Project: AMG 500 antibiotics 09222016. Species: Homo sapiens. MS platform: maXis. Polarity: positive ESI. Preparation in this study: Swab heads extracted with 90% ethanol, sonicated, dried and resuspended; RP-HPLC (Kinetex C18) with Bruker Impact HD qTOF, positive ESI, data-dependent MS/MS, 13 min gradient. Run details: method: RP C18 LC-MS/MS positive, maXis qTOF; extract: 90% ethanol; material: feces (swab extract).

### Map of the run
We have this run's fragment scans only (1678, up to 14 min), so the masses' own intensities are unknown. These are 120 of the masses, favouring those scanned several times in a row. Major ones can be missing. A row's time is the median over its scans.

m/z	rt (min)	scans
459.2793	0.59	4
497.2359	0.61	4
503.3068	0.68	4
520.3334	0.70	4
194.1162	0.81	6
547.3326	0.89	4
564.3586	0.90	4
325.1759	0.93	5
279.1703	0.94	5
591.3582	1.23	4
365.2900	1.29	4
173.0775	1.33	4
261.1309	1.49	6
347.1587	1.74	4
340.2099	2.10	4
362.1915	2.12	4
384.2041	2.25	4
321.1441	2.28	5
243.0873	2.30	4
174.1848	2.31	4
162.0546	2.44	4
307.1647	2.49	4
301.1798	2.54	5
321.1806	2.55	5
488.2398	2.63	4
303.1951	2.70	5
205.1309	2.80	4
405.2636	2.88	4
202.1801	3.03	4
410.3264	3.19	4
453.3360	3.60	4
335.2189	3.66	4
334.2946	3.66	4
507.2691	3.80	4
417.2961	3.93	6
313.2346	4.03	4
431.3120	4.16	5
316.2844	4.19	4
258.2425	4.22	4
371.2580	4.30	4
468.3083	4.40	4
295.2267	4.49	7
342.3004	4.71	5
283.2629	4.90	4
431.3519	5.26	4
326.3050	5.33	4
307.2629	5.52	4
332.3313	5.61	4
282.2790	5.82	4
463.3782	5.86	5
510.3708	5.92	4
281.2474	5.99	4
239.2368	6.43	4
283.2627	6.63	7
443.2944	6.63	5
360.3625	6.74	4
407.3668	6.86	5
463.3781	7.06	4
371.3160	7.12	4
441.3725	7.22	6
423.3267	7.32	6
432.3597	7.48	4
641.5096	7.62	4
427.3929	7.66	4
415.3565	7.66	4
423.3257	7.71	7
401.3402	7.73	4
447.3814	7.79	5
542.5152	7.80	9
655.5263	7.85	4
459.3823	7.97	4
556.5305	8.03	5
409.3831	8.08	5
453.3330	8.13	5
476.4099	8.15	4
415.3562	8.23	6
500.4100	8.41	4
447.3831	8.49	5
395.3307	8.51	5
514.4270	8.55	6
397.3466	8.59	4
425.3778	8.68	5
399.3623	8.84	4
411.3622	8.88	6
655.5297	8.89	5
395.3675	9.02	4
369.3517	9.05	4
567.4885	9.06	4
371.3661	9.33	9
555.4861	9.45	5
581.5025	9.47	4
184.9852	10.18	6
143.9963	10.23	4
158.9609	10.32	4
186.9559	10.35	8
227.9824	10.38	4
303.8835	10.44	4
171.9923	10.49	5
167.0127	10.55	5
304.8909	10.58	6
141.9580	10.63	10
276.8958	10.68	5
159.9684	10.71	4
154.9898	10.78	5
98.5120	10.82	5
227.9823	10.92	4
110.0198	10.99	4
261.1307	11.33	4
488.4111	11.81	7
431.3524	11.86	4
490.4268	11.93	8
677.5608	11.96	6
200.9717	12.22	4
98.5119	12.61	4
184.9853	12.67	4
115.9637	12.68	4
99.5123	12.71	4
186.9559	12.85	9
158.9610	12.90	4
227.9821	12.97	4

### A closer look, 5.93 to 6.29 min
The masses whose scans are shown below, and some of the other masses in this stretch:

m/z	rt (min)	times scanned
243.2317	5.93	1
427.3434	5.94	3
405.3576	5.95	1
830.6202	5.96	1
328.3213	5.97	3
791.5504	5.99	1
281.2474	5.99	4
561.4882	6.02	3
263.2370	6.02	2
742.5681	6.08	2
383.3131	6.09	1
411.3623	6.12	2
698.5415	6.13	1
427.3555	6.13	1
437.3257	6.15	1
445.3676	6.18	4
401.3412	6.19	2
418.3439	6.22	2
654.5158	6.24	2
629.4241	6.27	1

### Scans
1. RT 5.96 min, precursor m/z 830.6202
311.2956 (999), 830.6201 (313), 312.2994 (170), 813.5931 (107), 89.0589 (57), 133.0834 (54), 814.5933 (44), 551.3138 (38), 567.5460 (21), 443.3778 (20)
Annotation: Neutral losses: NH3 to 813.5931. Small ions: 89.0589 C4H9O2+.

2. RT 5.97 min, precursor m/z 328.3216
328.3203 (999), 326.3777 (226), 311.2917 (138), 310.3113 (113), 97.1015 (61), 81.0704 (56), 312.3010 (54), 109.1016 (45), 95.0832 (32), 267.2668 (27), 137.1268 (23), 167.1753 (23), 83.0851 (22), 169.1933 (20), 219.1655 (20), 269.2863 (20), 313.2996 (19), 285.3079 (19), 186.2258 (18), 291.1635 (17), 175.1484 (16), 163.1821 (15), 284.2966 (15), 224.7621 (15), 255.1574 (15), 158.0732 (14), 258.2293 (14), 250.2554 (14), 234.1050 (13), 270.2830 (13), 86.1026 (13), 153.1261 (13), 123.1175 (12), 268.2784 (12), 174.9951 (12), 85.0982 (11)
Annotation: Composition C20H42NO2+; not identified further.

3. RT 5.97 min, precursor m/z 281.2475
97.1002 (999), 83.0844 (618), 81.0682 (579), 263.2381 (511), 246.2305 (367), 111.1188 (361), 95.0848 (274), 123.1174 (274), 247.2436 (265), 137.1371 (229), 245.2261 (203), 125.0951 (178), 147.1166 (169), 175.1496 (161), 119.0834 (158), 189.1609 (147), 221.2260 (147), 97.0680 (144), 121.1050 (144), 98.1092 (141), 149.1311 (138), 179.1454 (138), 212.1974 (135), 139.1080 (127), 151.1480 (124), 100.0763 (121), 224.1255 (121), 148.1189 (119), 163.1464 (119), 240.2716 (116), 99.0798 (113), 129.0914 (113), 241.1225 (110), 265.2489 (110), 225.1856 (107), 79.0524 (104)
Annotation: Composition C18H33O2+; not identified further.

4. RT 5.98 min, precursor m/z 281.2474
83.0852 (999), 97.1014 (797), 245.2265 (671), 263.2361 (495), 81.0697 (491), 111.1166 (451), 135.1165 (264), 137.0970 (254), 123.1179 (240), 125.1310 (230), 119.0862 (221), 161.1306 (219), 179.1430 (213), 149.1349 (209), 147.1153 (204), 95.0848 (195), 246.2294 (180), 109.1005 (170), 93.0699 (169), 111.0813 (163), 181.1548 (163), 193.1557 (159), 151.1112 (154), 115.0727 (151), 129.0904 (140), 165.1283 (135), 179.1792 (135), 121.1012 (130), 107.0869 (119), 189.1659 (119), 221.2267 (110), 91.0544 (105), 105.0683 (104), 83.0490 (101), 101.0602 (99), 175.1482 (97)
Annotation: Likely formula C18H32O2 ([M+H]+, ion C18H33O2+). (p = 0.81). Likely class: Fatty Acyls.
Assigned peaks: 81.0697 C6H9+; 83.0490 C5H7O+ (C13H26O lost); 83.0852 C6H11+ (C12H22O2 lost); 91.0544 C7H7+; 93.0699 C7H9+ (C11H24O2 lost); 95.0848 C7H11+ (C11H22O2 lost); 97.1014 C7H13+ (C11H20O2 lost); 101.0602 C5H9O2+ (C13H24 lost); 109.1005 C8H13+ (C10H20O2 lost); 111.1166 C8H15+ (C10H18O2 lost); 121.1012 C9H13+ (C9H20O2 lost); 129.0904 C7H13O2+ (C11H20 lost); 135.1165 C10H15+ (C8H18O2 lost); 147.1153 C11H15+; 151.1112 C10H15O+ (C8H18O lost); 179.1430 C12H19O+ (C6H14O lost); 179.1792 C13H23+ (C5H10O2 lost); 245.2265 C18H29+ (2 H2O lost); 263.2361 C18H31O+ (H2O lost)

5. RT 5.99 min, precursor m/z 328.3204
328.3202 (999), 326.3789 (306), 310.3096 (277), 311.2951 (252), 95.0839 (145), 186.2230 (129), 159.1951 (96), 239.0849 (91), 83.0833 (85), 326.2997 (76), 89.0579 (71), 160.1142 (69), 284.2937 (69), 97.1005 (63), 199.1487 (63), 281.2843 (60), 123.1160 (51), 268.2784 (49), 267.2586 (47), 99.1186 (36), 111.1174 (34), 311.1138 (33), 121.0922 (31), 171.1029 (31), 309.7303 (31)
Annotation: Composition C20H42NO2+; not identified further.

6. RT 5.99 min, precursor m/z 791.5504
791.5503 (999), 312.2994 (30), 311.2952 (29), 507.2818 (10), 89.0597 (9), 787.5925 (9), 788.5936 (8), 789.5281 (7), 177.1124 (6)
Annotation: Best ion formula, uncertain: C40H80NaO13+. Another ion of the same compound would help confirm this.

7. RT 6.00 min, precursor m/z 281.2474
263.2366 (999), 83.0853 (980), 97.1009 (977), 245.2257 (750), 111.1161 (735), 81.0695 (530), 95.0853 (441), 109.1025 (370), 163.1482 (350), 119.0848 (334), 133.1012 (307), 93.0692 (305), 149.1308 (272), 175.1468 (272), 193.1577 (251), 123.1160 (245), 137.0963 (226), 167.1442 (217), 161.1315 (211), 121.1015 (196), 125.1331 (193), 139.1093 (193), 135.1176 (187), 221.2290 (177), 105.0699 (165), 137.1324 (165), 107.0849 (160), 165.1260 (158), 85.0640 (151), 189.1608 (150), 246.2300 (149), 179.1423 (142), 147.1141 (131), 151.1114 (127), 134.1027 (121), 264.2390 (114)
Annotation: Likely formula C18H32O2 ([M+H]+, ion C18H33O2+). (p = 0.83).
Assigned peaks: 81.0695 C6H9+; 83.0853 C6H11+ (C12H22O2 lost); 85.0640 C5H9O+ (C13H24O lost); 93.0692 C7H9+ (C11H24O2 lost); 95.0853 C7H11+ (C11H22O2 lost); 97.1009 C7H13+ (C11H20O2 lost); 105.0699 C8H9+; 107.0849 C8H11+ (C10H22O2 lost); 111.1161 C8H15+ (C10H18O2 lost); 119.0848 C9H11+; 121.1015 C9H13+ (C9H20O2 lost); 123.1160 C9H15+ (C9H18O2 lost); 133.1012 C10H13+; 137.0963 C9H13O+ (C9H20O lost); 137.1324 C10H17+ (C8H16O2 lost); 151.1114 C10H15O+ (C8H18O lost); 163.1482 C12H19+ (C6H14O2 lost); 165.1260 C11H17O+ (C7H16O lost); 179.1423 C12H19O+ (C6H14O lost); 193.1577 C13H21O+ (C5H12O lost); 245.2257 C18H29+ (2 H2O lost); 263.2366 C18H31O+ (H2O lost)

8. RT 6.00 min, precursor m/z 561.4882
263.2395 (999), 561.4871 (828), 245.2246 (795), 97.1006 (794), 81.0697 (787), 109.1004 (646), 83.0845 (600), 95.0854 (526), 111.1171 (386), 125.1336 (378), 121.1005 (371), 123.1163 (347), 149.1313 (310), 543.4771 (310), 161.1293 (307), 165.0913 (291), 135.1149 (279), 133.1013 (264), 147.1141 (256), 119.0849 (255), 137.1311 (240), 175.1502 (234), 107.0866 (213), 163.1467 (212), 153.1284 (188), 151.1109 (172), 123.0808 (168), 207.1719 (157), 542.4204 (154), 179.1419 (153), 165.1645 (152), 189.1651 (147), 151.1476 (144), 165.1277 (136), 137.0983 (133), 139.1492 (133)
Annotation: Appears at about the same time as scan 4, and together they fit one molecule, C18H32O2, as [M+H]+ there and [2M+H]+ here. So this ion is probably C36H65O4+.
Assigned peaks: 81.0697 C6H9+; 83.0845 C6H11+; 95.0854 C7H11+; 97.1006 C7H13+; 109.1004 C8H13+; 111.1171 C8H15+; 119.0849 C9H11+; 121.1005 C9H13+; 123.0808 C8H11O+; 123.1163 C9H15+; 133.1013 C10H13+; 137.1311 C10H17+; 149.1313 C11H17+; 151.1109 C10H15O+; 151.1476 C11H19+; 163.1467 C12H19+; 165.0913 C10H13O2+; 165.1277 C11H17O+; 179.1419 C12H19O+; 245.2246 C18H29+; 543.4771 C36H63O3+ (H2O lost); 561.4871 C36H65O4+ (precursor)

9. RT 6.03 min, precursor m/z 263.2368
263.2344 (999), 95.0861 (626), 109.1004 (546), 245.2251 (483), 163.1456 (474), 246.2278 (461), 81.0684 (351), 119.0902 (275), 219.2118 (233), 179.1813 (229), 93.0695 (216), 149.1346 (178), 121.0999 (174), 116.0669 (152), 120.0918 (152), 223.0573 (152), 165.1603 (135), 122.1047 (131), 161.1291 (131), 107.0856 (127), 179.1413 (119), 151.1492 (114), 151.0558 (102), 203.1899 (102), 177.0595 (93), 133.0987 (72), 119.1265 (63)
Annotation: Composition C18H31O+; not identified further. Possibly formed in the source.

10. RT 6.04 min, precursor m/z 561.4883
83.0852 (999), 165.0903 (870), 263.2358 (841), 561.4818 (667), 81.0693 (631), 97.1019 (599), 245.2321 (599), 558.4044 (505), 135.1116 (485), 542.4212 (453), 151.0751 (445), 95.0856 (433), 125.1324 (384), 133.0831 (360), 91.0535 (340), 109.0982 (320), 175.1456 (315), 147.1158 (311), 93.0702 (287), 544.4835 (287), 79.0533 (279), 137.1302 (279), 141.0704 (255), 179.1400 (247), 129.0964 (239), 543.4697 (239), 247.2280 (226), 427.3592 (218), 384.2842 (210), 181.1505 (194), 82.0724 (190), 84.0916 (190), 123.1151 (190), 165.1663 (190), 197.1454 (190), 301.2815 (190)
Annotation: Appears at about the same time as scan 4, and together they fit one molecule, C18H32O2, as [M+H]+ there and [2M+H]+ here. From this scan alone: Candidate ion formulas, none certain: C36H65O4+ 0.64. If right, neutral C36H64O4, [M+H]+. Assuming C36H65O4+: peaks explained: 263.2358 C18H31O+, 165.0903 C10H13O2+, 151.0751 C9H11O2+, 147.1158 C11H15+, 125.1324 C9H17+, 95.0856 C7H11+, 93.0702 C7H9+, 91.0535 C7H7+, 83.0852 C6H11+, 81.0693 C6H9+, 79.0533 C6H7+.

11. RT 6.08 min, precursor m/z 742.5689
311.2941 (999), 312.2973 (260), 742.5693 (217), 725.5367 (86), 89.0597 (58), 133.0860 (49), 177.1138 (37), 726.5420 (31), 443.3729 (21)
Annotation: Tentatively CCCCCCCCCCCCCCCCCC(=O)OCCOCCOCCOCCOCCOCCOCCOCCOCCOCCO or a related isomer (C38H76O12, [M+NH4]+). (p = 0.69). Likely class: Fatty Acyls.
Assigned peaks: 89.0597 C4H9O2+; 133.0860 C6H13O3+; 311.2941 C20H39O2+; 725.5367 C38H77O12+ (NH3 lost); 742.5693 C38H80NO12+ (precursor)

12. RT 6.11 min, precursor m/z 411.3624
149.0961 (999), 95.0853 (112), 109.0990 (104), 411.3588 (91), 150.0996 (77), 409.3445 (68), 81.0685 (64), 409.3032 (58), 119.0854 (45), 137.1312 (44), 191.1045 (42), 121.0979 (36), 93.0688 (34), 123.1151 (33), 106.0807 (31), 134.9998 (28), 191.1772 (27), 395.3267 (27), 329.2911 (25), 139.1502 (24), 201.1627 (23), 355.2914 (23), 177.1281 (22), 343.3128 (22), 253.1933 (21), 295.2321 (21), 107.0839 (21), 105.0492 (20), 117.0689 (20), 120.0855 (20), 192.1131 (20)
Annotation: Best ion formula, uncertain: C29H47O+. (p = 0.61).
Assigned peaks: 95.0853 C7H11+; 119.0854 C9H11+; 137.1312 C10H17+; 149.0961 C10H13O+; 411.3588 C29H47O+ (precursor)

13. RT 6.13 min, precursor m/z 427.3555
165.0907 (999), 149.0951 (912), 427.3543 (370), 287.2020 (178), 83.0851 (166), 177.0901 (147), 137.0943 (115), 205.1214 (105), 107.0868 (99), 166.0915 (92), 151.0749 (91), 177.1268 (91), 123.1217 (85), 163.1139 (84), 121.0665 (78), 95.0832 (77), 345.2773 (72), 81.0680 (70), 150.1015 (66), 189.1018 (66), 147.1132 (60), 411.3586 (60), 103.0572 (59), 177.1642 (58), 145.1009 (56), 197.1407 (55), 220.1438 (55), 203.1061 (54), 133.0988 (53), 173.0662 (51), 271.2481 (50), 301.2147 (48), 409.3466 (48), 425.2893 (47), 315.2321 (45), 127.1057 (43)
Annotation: Likely formula C29H46O2 ([M+H]+, ion C29H47O2+). (p = 0.84).
Assigned peaks: 83.0851 C6H11+; 145.1009 C11H13+; 149.0951 C10H13O+; 151.0749 C9H11O2+; 165.0907 C10H13O2+; 177.0901 C11H13O2+; 177.1268 C12H17O+; 203.1061 C13H15O2+; 205.1214 C13H17O2+; 301.2147 C20H29O2+ (C9H18 lost); 315.2321 C21H31O2+ (C8H16 lost); 345.2773 C23H37O2+ (C6H10 lost); 409.3466 C29H45O+ (H2O lost); 427.3543 C29H47O2+ (precursor)
Possible structures for C29H46O2 [M+H]+ (probability): CC(C)=CCCC(C)=CCCC(C)CCCC1(C)CCc2c(C)c(O)c(C)c(C)c2O1 (21%); not listed (79%)

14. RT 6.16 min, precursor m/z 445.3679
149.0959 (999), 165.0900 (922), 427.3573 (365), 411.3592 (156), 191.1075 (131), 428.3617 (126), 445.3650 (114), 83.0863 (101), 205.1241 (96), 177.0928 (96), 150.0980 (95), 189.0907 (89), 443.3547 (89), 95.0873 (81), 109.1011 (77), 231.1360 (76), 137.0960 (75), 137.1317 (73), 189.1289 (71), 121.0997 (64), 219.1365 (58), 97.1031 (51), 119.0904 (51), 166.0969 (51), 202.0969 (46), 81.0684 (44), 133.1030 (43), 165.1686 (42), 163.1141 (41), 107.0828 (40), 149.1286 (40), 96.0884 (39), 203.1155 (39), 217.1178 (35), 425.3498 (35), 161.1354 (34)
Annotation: Composition C29H49O3+; not identified further. (p = 1.00). Likely class: Prenol lipids.
Assigned peaks: 109.1011 C8H13+; 137.0960 C9H13O+; 137.1317 C10H17+; 149.0959 C10H13O+; 165.0900 C10H13O2+; 189.0907 C12H13O2+; 219.1365 C14H19O2+; 427.3573 C29H47O2+ (H2O lost); 445.3650 C29H49O3+ (precursor)

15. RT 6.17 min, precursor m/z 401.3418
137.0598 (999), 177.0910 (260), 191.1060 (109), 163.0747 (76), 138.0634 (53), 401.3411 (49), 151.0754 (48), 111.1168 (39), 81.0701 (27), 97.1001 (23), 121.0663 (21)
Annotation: Best ion formula, uncertain: C27H45O2+. A better scan would help confirm this. (p = 0.88).
Assigned peaks: 137.0598 C8H9O2+; 151.0754 C9H11O2+; 163.0747 C10H11O2+; 177.0910 C11H13O2+; 191.1060 C12H15O2+; 401.3411 C27H45O2+ (precursor)
Possible structures for C27H44O2 [M+H]+ (probability): 2,8-dimethyl-2-(4,8,12-trimethyltridecyl)chromen-6-ol, Cc1cc(O)cc2c1OC(C)(CCCC(C)CCCC(C)CCCC(C)C)C=C2 (16%); CC(=CCCC1(C)CCc2cc(O)cc(C)c2O1)CCCC(C)CCCC(C)C (7%); CC(=CCCC(C)CCCC1(C)CCc2cc(O)cc(C)c2O1)CCCC(C)C (7%); CC(C)=CCCC(C)CCCC(C)CCCC1(C)CCc2cc(O)cc(C)c2O1 (4%); not listed (66%)

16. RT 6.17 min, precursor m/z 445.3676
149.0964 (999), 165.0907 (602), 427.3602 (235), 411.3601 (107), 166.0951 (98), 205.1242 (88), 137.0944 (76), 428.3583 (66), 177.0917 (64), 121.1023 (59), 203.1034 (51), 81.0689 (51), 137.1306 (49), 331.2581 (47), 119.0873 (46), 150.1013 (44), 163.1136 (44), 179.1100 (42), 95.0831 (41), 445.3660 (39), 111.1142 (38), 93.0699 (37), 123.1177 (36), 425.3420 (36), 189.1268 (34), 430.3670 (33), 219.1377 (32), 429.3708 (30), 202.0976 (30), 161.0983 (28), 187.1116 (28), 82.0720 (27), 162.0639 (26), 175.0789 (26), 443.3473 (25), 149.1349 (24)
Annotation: Likely formula C29H48O3 ([M+H]+, ion C29H49O3+). (p = 0.78).
Assigned peaks: 81.0689 C6H9+; 149.0964 C10H13O+; 165.0907 C10H13O2+; 445.3660 C29H49O3+ (precursor)

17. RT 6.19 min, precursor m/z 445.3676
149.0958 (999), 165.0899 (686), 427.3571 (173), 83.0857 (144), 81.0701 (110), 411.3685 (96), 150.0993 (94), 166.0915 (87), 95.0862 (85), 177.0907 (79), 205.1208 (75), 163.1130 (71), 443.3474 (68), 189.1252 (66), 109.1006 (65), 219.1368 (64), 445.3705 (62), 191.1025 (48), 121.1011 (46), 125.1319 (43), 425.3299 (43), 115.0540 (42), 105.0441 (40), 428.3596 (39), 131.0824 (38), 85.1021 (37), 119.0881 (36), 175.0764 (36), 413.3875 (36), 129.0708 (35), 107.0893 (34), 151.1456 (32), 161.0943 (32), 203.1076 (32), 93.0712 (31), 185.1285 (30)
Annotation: Composition C29H49O3+; not identified further. (p = 0.97).
Assigned peaks: 81.0701 C6H9+; 83.0857 C6H11+; 109.1006 C8H13+; 115.0540 C9H7+; 121.1011 C9H13+; 125.1319 C9H17+; 149.0958 C10H13O+; 165.0899 C10H13O2+; 177.0907 C11H13O2+; 205.1208 C13H17O2+; 219.1368 C14H19O2+; 427.3571 C29H47O2+ (H2O lost); 445.3705 C29H49O3+ (precursor)

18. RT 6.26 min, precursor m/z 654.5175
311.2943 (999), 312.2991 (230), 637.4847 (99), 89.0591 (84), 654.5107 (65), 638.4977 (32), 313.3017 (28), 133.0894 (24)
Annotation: [M+NH4]+ of C34H68O10; probably CCCCCCCCCCCCCCCCCC(=O)OCCOCCOCCOCCOCCOCCOCCOCCO or a near isomer. (p = 0.72). Likely class: Fatty Acyls.
Assigned peaks: 311.2943 C20H39O2+; 637.4847 C34H69O10+ (NH3 lost); 654.5107 C34H72NO10+ (precursor)

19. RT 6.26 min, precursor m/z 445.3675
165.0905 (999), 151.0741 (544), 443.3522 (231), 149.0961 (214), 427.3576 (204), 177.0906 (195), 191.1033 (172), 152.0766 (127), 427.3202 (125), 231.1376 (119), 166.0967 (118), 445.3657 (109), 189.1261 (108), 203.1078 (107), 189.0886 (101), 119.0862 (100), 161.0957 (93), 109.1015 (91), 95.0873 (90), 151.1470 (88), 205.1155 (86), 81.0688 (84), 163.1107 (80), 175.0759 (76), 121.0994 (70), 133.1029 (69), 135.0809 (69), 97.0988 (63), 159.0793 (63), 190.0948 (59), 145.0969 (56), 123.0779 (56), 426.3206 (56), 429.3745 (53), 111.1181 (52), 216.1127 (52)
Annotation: Likely formula C29H48O3 ([M+H]+, ion C29H49O3+). A better scan would help confirm this. (p = 0.72).
Assigned peaks: 81.0688 C6H9+; 109.1015 C8H13+; 149.0961 C10H13O+; 151.0741 C9H11O2+; 151.1470 C11H19+; 159.0793 C11H11O+; 161.0957 C11H13O+; 163.1107 C11H15O+; 165.0905 C10H13O2+; 177.0906 C11H13O2+; 189.1261 C13H17O+; 231.1376 C15H19O2+; 445.3657 C29H49O3+ (precursor)

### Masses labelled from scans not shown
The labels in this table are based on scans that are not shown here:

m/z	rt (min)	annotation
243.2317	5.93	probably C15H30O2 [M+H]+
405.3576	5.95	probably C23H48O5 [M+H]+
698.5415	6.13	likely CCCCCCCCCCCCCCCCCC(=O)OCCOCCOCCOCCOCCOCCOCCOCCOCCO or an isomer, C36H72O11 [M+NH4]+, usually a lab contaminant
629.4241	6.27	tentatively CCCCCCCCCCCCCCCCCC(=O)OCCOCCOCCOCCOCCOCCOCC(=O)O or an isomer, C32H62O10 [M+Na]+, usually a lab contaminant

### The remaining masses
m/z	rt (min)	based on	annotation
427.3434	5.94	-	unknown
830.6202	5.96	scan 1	unknown
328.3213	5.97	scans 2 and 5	probably C20H42NO2+
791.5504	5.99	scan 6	tentatively C40H80NaO13+
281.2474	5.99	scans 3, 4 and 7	probably C18H32O2 [M+H]+
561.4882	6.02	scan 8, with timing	probably [2M+H]+ of the molecule that gives 281.2474 (C18H32O2)
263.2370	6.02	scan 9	probably C18H31O+
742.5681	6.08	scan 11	tentatively CCCCCCCCCCCCCCCCCC(=O)OCCOCCOCCOCCOCCOCCOCCOCCOCCOCCO or an isomer, C38H76O12 [M+NH4]+, usually a lab contaminant
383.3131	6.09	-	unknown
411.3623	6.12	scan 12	tentatively C29H47O+
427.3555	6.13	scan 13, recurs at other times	probably C29H46O2 [M+H]+ (perhaps background, or a peak's tail)
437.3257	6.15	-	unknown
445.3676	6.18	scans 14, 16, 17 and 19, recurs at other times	probably C29H48O3 [M+H]+ (perhaps background, or a peak's tail)
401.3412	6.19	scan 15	tentatively C27H45O2+
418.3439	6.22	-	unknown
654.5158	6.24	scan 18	likely CCCCCCCCCCCCCCCCCC(=O)OCCOCCOCCOCCOCCOCCOCCOCCO or an isomer, C34H68O10 [M+NH4]+, usually a lab contaminant

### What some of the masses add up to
- At 5.99 min, 2 masses probably come from one molecule, C18H32O2: 281.2474 [M+H]+ and 561.4882 [2M+H]+.